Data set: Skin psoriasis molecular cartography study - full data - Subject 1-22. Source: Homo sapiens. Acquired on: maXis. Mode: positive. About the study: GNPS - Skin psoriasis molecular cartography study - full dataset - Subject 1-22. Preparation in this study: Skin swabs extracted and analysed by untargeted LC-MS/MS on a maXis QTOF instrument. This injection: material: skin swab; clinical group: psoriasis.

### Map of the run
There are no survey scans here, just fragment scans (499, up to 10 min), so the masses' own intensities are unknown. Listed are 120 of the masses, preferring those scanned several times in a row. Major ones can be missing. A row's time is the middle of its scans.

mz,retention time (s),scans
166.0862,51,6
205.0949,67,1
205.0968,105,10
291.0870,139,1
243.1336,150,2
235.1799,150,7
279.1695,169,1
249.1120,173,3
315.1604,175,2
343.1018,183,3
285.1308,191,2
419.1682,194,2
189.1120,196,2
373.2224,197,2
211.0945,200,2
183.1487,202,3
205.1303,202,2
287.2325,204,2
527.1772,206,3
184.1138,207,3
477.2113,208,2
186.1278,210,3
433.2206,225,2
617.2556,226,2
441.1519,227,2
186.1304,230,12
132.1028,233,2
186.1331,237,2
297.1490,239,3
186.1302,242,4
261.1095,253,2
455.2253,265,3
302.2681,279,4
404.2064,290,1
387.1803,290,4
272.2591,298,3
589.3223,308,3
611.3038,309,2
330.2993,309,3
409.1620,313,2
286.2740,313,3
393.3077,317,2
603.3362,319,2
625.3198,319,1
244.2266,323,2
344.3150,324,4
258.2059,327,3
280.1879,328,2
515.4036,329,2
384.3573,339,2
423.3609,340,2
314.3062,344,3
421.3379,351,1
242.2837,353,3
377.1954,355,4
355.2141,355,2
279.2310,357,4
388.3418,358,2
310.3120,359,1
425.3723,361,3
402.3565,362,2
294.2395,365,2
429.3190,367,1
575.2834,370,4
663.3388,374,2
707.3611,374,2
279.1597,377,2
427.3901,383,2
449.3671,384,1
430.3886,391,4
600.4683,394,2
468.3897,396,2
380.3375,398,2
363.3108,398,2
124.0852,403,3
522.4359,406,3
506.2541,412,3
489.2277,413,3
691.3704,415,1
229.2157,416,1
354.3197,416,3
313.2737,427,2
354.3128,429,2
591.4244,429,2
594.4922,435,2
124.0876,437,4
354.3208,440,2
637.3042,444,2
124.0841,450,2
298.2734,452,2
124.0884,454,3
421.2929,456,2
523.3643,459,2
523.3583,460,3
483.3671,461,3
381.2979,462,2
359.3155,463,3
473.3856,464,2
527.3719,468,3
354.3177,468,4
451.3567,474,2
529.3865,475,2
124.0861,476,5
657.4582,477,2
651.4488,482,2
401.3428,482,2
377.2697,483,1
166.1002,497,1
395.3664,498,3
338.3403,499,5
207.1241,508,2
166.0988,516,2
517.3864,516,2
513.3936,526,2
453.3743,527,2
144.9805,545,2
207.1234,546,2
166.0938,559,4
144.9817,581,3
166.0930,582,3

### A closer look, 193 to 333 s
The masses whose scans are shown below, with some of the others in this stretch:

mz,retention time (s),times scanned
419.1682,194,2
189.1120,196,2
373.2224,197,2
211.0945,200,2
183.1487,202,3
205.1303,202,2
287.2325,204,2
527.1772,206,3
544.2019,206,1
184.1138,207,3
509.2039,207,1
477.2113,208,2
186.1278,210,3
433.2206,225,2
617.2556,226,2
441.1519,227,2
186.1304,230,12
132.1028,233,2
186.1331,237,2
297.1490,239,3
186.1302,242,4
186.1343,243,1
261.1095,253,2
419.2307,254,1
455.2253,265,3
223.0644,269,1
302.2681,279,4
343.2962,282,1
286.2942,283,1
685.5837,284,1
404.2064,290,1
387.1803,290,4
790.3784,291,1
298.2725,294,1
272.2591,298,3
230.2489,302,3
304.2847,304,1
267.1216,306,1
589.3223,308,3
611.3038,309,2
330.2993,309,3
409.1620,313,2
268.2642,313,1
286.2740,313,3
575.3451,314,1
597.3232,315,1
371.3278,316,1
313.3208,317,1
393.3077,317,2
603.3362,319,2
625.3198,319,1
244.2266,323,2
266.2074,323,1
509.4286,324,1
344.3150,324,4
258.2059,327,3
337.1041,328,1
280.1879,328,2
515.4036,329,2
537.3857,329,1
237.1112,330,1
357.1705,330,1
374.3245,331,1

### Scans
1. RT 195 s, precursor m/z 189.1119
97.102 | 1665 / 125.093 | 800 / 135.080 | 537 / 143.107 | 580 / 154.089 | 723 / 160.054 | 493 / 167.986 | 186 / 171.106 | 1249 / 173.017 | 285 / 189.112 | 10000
C9H17O4+; most likely C9H16O4 as [M+H]+. No structure assigned.

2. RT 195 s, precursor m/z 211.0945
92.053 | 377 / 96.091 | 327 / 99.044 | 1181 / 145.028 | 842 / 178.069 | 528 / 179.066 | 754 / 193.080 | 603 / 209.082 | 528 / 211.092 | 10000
Elutes with scan 1, and the two masses fit one molecule, C9H16O4, as [M+H]+ there and [M+Na]+ here. The ion is then C9H16NaO4+.

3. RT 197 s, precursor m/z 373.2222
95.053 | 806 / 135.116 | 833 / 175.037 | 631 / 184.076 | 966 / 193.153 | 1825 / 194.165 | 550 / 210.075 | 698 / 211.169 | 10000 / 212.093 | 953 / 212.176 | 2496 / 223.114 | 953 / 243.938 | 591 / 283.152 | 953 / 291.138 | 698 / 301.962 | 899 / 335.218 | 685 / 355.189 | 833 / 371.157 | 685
Tentatively Megastigm-5-en-4-one 9-glucoside, CC1=C(CCC(C)OC2OC(CO)C(O)C(O)C2O)C(C)(C)CCC1=O or a related isomer (C19H32O7, [M+H]+). Estimated probability 0.51.
Peak formulas, by exact mass: m/z 283.152 C15H23O5+ loss of C4H10O2; m/z 211.169 C13H23O2+; m/z 135.116 C10H15+

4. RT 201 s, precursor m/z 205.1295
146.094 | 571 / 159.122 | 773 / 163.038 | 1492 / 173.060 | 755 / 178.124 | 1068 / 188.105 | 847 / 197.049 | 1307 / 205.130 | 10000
Best ion formula, uncertain: C10H18N2NaO+. This scan alone may not settle the call.

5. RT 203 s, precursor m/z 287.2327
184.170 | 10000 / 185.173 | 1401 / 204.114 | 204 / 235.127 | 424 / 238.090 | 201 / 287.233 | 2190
C15H31N2O3+; most likely C15H30N2O3 as [M+H]+. No structure assigned. This scan alone may not settle the call. Estimated probability 0.78.
Peak formulas, by exact mass: m/z 287.233 precursor; m/z 184.170 C11H22NO+

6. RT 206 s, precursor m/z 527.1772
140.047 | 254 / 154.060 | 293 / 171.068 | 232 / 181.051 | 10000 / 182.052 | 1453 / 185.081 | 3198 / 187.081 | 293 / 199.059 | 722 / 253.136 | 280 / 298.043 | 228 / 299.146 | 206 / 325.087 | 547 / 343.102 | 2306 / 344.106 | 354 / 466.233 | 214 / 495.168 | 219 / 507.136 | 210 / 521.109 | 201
Composition C24H31O13+; not identified further.

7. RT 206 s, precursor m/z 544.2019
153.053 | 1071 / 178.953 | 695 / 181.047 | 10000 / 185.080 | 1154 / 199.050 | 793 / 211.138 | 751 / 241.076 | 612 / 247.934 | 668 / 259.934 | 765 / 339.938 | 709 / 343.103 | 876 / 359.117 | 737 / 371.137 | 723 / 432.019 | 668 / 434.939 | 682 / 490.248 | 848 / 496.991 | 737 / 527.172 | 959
Best ion formula, uncertain: C24H34NO13+. This scan alone may not settle the call. Much of the strong signal is not assigned to this ion.

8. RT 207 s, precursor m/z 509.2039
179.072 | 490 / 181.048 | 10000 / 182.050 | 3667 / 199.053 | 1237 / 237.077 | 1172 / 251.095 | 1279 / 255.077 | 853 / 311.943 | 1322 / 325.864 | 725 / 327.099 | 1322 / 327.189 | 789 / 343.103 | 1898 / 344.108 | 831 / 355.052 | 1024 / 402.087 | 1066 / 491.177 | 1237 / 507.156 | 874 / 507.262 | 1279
Best ion formula, uncertain: C25H33O11+. This scan alone may not settle the call.

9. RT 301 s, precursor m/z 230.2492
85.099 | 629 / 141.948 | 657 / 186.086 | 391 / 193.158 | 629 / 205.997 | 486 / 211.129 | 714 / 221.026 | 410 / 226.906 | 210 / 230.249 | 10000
Best ion formula, uncertain: C14H32NO+. This scan alone may not settle the call.

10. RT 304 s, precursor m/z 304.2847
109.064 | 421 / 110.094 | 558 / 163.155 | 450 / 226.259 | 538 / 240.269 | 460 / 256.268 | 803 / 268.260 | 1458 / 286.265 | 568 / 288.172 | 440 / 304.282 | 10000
Composition C17H38NO3+; not identified further. This scan alone may not settle the call.

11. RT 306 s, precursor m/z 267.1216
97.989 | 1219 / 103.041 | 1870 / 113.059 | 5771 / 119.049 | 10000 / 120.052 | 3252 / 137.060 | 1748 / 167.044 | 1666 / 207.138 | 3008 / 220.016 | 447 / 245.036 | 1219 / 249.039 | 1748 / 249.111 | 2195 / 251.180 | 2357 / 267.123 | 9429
Best ion formula, uncertain: C14H19O5+. Estimated probability 0.61.
Peak formulas, by exact mass: m/z 267.123 precursor; m/z 249.111 C14H17O4+ loss of H2O; m/z 137.060 C8H9O2+; m/z 119.049 C8H7O+; m/z 113.059 C6H9O2+

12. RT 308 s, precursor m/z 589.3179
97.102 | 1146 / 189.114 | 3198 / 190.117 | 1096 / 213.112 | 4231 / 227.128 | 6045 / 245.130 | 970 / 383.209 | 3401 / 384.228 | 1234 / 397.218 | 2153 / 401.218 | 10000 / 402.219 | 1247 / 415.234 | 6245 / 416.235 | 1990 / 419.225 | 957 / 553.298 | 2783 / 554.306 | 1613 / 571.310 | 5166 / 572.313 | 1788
Best ion formula, uncertain: C29H49O12+.
Peak formulas, by exact mass: m/z 571.310 C29H47O11+ loss of H2O; m/z 554.306 C29H46O10+•; m/z 553.298 C29H45O10+ loss of 2 H2O; m/z 419.225 C20H35O9+; m/z 415.234 C21H35O8+; m/z 401.218 C20H33O8+; m/z 383.209 C20H31O7+; m/z 227.128 C12H19O4+; m/z 213.112 C11H17O4+; m/z 97.102 C7H13+

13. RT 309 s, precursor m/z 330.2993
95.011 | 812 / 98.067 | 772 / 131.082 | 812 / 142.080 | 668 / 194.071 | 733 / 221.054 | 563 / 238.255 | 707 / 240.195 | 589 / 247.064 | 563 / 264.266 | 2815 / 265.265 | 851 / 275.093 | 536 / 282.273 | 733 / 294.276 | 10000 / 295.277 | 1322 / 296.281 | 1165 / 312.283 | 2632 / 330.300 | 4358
Best ion formula, uncertain: C19H40NO3+. This scan alone may not settle the call.

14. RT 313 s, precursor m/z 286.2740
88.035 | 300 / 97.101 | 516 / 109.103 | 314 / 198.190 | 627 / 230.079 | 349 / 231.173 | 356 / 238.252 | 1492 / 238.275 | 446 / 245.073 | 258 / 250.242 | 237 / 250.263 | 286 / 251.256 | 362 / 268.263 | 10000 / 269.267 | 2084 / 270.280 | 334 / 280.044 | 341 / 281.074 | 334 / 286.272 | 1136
C17H36NO2+; most likely C17H35NO2 as [M+H]+. No structure assigned. This scan alone may not settle the call. Estimated probability 0.77.
Peak formulas, by exact mass: m/z 286.272 precursor; m/z 268.263 C17H34NO+ loss of H2O; m/z 238.252 C16H32N+ loss of CH4O2; m/z 97.101 C7H13+

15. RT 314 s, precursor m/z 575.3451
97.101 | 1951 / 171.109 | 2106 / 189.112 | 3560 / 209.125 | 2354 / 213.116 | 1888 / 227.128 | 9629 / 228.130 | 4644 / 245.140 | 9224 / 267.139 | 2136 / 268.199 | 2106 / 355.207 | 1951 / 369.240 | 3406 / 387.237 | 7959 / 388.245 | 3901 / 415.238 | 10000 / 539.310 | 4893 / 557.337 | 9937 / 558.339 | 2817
Composition C29H51O11+; not identified further. This scan alone may not settle the call.

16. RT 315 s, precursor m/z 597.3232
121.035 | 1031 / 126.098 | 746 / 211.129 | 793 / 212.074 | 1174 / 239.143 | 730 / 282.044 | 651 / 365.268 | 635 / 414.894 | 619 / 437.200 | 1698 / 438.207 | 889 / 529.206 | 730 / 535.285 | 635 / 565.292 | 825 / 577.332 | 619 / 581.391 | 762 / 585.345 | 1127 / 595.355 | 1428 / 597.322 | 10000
Best ion formula, uncertain: C29H50NaO11+. This scan alone may not settle the call.

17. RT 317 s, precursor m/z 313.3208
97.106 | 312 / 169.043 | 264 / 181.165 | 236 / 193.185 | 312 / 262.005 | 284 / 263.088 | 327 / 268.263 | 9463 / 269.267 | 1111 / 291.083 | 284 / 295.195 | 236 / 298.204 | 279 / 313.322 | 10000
C19H41N2O+; most likely C19H40N2O as [M+H]+. No structure assigned. This scan alone may not settle the call. Estimated probability 0.77.
Peak formulas, by exact mass: m/z 313.322 precursor; m/z 268.263 C17H34NO+ loss of C2H7N
Candidates for C19H40N2O [M+H]+, with the chance of each: N-[3-(dimethylamino)propyl]tetradecanamide, CCCCCCCCCCCCCC(=O)NCCCN(C)C 0.34; N-[2-(dimethylamino)ethyl]pentadecanamide, CCCCCCCCCCCCCCC(=O)NCCN(C)C 0.08; N-[3-(dimethylamino)propyl]-2-hexyloctanamide, CCCCCCC(CCCCCC)C(=O)NCCCN(C)C 0.03; N-[2-(dimethylamino)ethyl]-N-methyltetradecanamide, CCCCCCCCCCCCCC(=O)N(C)CCN(C)C 0.03; something else 0.52

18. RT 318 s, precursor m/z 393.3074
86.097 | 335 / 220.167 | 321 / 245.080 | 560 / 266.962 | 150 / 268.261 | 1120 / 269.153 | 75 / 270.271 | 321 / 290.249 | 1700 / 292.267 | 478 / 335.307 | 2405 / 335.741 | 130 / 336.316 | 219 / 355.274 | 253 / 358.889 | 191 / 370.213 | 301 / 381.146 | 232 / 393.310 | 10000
Best ion formula, uncertain: C21H42N2NaO3+. This ion alone may not settle the call. Estimated probability 0.87.
Peak formulas, by exact mass: m/z 393.310 precursor; m/z 335.307 C21H39N2O+; m/z 290.249 C19H32NO+; m/z 268.261 C17H34NO+; m/z 220.167 C12H23NNaO+; m/z 86.097 C5H12N+

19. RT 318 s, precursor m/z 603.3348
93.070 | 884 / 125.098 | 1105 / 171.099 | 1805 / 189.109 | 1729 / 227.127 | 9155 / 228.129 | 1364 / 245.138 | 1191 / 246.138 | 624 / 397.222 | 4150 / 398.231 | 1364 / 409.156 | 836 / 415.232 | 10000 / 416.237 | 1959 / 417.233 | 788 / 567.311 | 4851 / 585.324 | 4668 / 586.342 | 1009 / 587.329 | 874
Best ion formula, uncertain: C30H51O12+.
Peak formulas, by exact mass: m/z 585.324 C30H49O11+ loss of H2O; m/z 415.232 C21H35O8+; m/z 398.231 C21H34O7+•; m/z 397.222 C21H33O7+; m/z 245.138 C12H21O5+; m/z 227.127 C12H19O4+; m/z 93.070 C7H9+

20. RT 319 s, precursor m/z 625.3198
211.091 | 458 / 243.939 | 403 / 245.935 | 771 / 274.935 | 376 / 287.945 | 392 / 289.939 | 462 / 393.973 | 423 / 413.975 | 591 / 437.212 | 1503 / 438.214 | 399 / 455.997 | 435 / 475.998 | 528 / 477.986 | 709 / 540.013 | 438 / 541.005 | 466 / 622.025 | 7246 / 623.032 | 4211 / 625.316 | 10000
Best ion formula, uncertain: C30H50NaO12+. This scan alone may not settle the call.

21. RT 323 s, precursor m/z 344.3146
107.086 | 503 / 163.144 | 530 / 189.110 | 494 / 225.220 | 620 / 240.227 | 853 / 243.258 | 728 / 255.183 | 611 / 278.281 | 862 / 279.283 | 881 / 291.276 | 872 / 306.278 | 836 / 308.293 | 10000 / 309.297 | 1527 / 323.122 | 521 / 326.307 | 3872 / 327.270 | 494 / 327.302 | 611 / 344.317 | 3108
C20H42NO3+; most likely C20H41NO3 as [M+H]+. No structure assigned. This scan alone may not settle the call. Estimated probability 0.75.
Peak formulas, by exact mass: m/z 344.317 precursor; m/z 326.307 C20H40NO2+ loss of H2O; m/z 308.293 C20H38NO+ loss of 2 H2O; m/z 225.220 C15H29O+; m/z 107.086 C8H11+

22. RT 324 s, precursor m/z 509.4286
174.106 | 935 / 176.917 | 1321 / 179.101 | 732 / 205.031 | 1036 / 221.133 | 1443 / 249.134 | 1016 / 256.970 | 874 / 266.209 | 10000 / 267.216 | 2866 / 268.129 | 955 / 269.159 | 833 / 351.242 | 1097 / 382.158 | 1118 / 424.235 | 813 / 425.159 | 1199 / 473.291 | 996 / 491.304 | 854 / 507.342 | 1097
Tentatively N-lauroylethanolamine, CCCCCCCCCCCC(=O)NCCO or a related isomer (C14H29NO2, [2M+Na]+). This ion alone may not settle the call. Estimated probability 0.53.
Peak formulas, by exact mass: m/z 266.209 C14H29NNaO2+; m/z 179.101 C6H15N2O4+

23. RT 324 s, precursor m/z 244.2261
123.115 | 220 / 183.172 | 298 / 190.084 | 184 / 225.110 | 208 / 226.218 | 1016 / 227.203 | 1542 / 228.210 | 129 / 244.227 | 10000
Comes out with scan 22, and together they fit one molecule, C14H29NO2, as [2M+Na]+ there and [M+H]+ here. So this ion is probably C14H30NO2+.

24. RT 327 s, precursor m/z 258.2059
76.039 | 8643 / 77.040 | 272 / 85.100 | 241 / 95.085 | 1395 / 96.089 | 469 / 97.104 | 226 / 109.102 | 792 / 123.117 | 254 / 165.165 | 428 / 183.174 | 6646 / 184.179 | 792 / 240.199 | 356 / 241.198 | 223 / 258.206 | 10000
[M+H]+ of C14H27NO3: N-Lauroylglycine, CCCCCCCCCCCC(=O)NCC(=O)O, or an isomer much like it. Estimated probability 0.90. Likely class: Carboxylic acids and derivatives.
Peak formulas, by exact mass: m/z 258.206 precursor; m/z 183.174 C12H23O+ loss of C2H5NO2; m/z 95.085 C7H11+; m/z 76.039 C2H6NO2+

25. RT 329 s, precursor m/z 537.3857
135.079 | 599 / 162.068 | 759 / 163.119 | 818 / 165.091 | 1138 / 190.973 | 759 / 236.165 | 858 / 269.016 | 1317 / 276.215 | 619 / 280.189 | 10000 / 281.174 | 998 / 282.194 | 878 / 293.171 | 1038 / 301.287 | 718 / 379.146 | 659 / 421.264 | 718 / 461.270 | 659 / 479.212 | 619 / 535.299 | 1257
Comes out with scan 24, and the two masses fit one molecule, C14H27NO3, as [M+H]+ there and [2M+Na]+ here. [2M+Na]+ of C14H27NO3; probably N-Lauroylglycine, CCCCCCCCCCCC(=O)NCC(=O)O or a near isomer. This ion alone may not settle the call. Estimated probability 0.83.
Peak formulas, by exact mass: m/z 421.264 C21H38N2NaO5+; m/z 276.215 C14H30NO4+; m/z 236.165 C14H22NO2+; m/z 165.091 C10H13O2+; m/z 163.119 C8H16N2Na+; m/z 135.079 C9H11O+

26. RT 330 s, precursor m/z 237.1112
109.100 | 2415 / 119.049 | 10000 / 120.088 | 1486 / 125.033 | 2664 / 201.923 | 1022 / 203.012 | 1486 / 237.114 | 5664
Best ion formula, uncertain: C13H17O4+. This scan alone may not settle the call. Estimated probability 0.83.
Peak formulas, by exact mass: m/z 237.114 precursor; m/z 119.049 C8H7O+

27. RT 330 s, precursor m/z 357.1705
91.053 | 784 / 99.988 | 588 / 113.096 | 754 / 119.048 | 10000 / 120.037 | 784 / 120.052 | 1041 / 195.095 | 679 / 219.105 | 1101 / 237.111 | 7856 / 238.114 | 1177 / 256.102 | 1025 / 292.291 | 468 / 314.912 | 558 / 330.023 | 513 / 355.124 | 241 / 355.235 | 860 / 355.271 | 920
Best ion formula, uncertain: C21H25O5+. This scan alone may not settle the call. Estimated probability 0.78.
Peak formulas, by exact mass: m/z 237.111 C13H17O4+; m/z 119.048 C8H7O+; m/z 113.096 C7H13O+; m/z 91.053 C7H7+

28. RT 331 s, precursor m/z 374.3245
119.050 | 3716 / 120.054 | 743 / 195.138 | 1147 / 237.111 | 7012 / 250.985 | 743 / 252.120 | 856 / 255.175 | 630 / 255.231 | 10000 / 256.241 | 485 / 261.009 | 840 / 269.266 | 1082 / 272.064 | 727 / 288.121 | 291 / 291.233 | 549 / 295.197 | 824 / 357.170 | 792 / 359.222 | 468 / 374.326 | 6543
Best ion formula, uncertain: C21H44NO4+. This scan alone may not settle the call.

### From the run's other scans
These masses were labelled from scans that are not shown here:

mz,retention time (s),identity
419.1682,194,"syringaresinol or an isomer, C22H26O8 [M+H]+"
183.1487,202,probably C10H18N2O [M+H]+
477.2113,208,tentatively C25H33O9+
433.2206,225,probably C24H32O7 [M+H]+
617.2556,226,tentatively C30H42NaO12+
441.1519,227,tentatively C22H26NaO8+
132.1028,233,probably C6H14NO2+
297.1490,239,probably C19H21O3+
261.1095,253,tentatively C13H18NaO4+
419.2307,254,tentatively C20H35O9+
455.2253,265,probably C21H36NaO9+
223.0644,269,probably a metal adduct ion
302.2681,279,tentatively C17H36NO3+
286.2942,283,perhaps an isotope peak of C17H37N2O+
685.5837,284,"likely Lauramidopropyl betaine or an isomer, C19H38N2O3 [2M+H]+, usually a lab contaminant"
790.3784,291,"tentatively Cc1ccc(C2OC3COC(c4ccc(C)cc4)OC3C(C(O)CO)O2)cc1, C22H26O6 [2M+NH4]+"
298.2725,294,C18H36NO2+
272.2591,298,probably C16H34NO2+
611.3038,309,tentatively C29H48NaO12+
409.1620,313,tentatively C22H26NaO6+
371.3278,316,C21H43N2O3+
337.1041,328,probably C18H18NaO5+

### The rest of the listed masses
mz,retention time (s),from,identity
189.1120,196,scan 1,probably C9H16O4 [M+H]+
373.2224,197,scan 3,"tentatively Megastigm-5-en-4-one 9-glucoside or an isomer, C19H32O7 [M+H]+"
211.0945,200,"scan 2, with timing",probably [M+Na]+ of the molecule that gives 189.1120 (C9H16O4)
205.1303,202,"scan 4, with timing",probably [M+Na]+ of the molecule that gives 183.1487 (C10H18N2O)
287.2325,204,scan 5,probably C15H30N2O3 [M+H]+
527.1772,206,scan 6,probably C24H31O13+
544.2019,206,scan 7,tentatively C24H34NO13+ (the spectrum may be mixed)
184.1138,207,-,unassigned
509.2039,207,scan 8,tentatively C25H33O11+
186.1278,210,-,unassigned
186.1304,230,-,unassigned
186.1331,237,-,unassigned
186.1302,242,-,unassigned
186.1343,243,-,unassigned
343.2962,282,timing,"probably [M+H]+ of the molecule that gives 685.5837 (likely Lauramidopropyl betaine or an isomer), usually a lab contaminant"
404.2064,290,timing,probably [M+NH4]+ of the molecule that gives 790.3784 (C22H26O6)
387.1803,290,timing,probably [M+H]+ of the molecule that gives 790.3784 (C22H26O6)
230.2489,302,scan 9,tentatively C14H32NO+
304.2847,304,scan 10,probably C17H38NO3+
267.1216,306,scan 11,tentatively C14H19O5+
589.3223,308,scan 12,tentatively C29H49O12+
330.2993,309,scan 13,tentatively C19H40NO3+
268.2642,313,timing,probably [M+H-H2O]+ of the molecule that gives 286.2740 (C17H35NO2)
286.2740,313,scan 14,probably C17H35NO2 [M+H]+
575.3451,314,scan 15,probably C29H51O11+
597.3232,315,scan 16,tentatively C29H50NaO11+
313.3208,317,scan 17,probably C19H40N2O [M+H]+
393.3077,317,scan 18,tentatively C21H42N2NaO3+
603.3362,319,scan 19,tentatively C30H51O12+
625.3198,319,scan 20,tentatively C30H50NaO12+
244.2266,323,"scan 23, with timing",probably [M+H]+ of the molecule that gives 509.4286 (tentatively N-lauroylethanolamine or an isomer)
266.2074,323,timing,probably [M+Na]+ of the molecule that gives 509.4286 (tentatively N-lauroylethanolamine or an isomer)
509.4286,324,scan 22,"tentatively N-lauroylethanolamine or an isomer, C14H29NO2 [2M+Na]+"
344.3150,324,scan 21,probably C20H41NO3 [M+H]+
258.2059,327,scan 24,"N-Lauroylglycine or an isomer, C14H27NO3 [M+H]+"
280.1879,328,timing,probably [M+Na]+ of the molecule that gives 258.2059 (N-Lauroylglycine or an isomer)
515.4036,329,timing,probably [2M+H]+ of the molecule that gives 258.2059 (N-Lauroylglycine or an isomer)
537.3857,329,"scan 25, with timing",probably [2M+Na]+ of the molecule that gives 258.2059 (N-Lauroylglycine or an isomer)
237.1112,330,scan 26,tentatively C13H17O4+
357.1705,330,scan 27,tentatively C21H25O5+
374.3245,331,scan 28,tentatively C21H44NO4+

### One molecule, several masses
- At 196 s, 2 masses probably come from one molecule, C9H16O4: 189.1120 [M+H]+ and 211.0945 [M+Na]+.
- At 202 s, 2 masses probably come from one molecule, C10H18N2O: 183.1487 [M+H]+ and 205.1303 [M+Na]+.
- At 284 s, 2 masses probably come from one molecule, likely Lauramidopropyl betaine or an isomer (C19H38N2O3), usually a lab contaminant: 685.5837 [2M+H]+ and 343.2962 [M+H]+.
- At 291 s, 3 masses probably come from one molecule, tentatively Cc1ccc(C2OC3COC(c4ccc(C)cc4)OC3C(C(O)CO)O2)cc1 (C22H26O6): 790.3784 [2M+NH4]+, 387.1803 [M+H]+ and 404.2064 [M+NH4]+.
- At 313 s, 2 masses probably come from one molecule, C17H35NO2: 286.2740 [M+H]+ and 268.2642 [M+H-H2O]+.
- At 324 s, 3 masses probably come from one molecule, tentatively N-lauroylethanolamine or an isomer (C14H29NO2): 509.4286 [2M+Na]+, 244.2266 [M+H]+ and 266.2074 [M+Na]+.
- At 327 s, 4 masses probably come from one molecule, N-Lauroylglycine or an isomer (C14H27NO3): 258.2059 [M+H]+, 280.1879 [M+Na]+, 515.4036 [2M+H]+ and 537.3857 [2M+Na]+.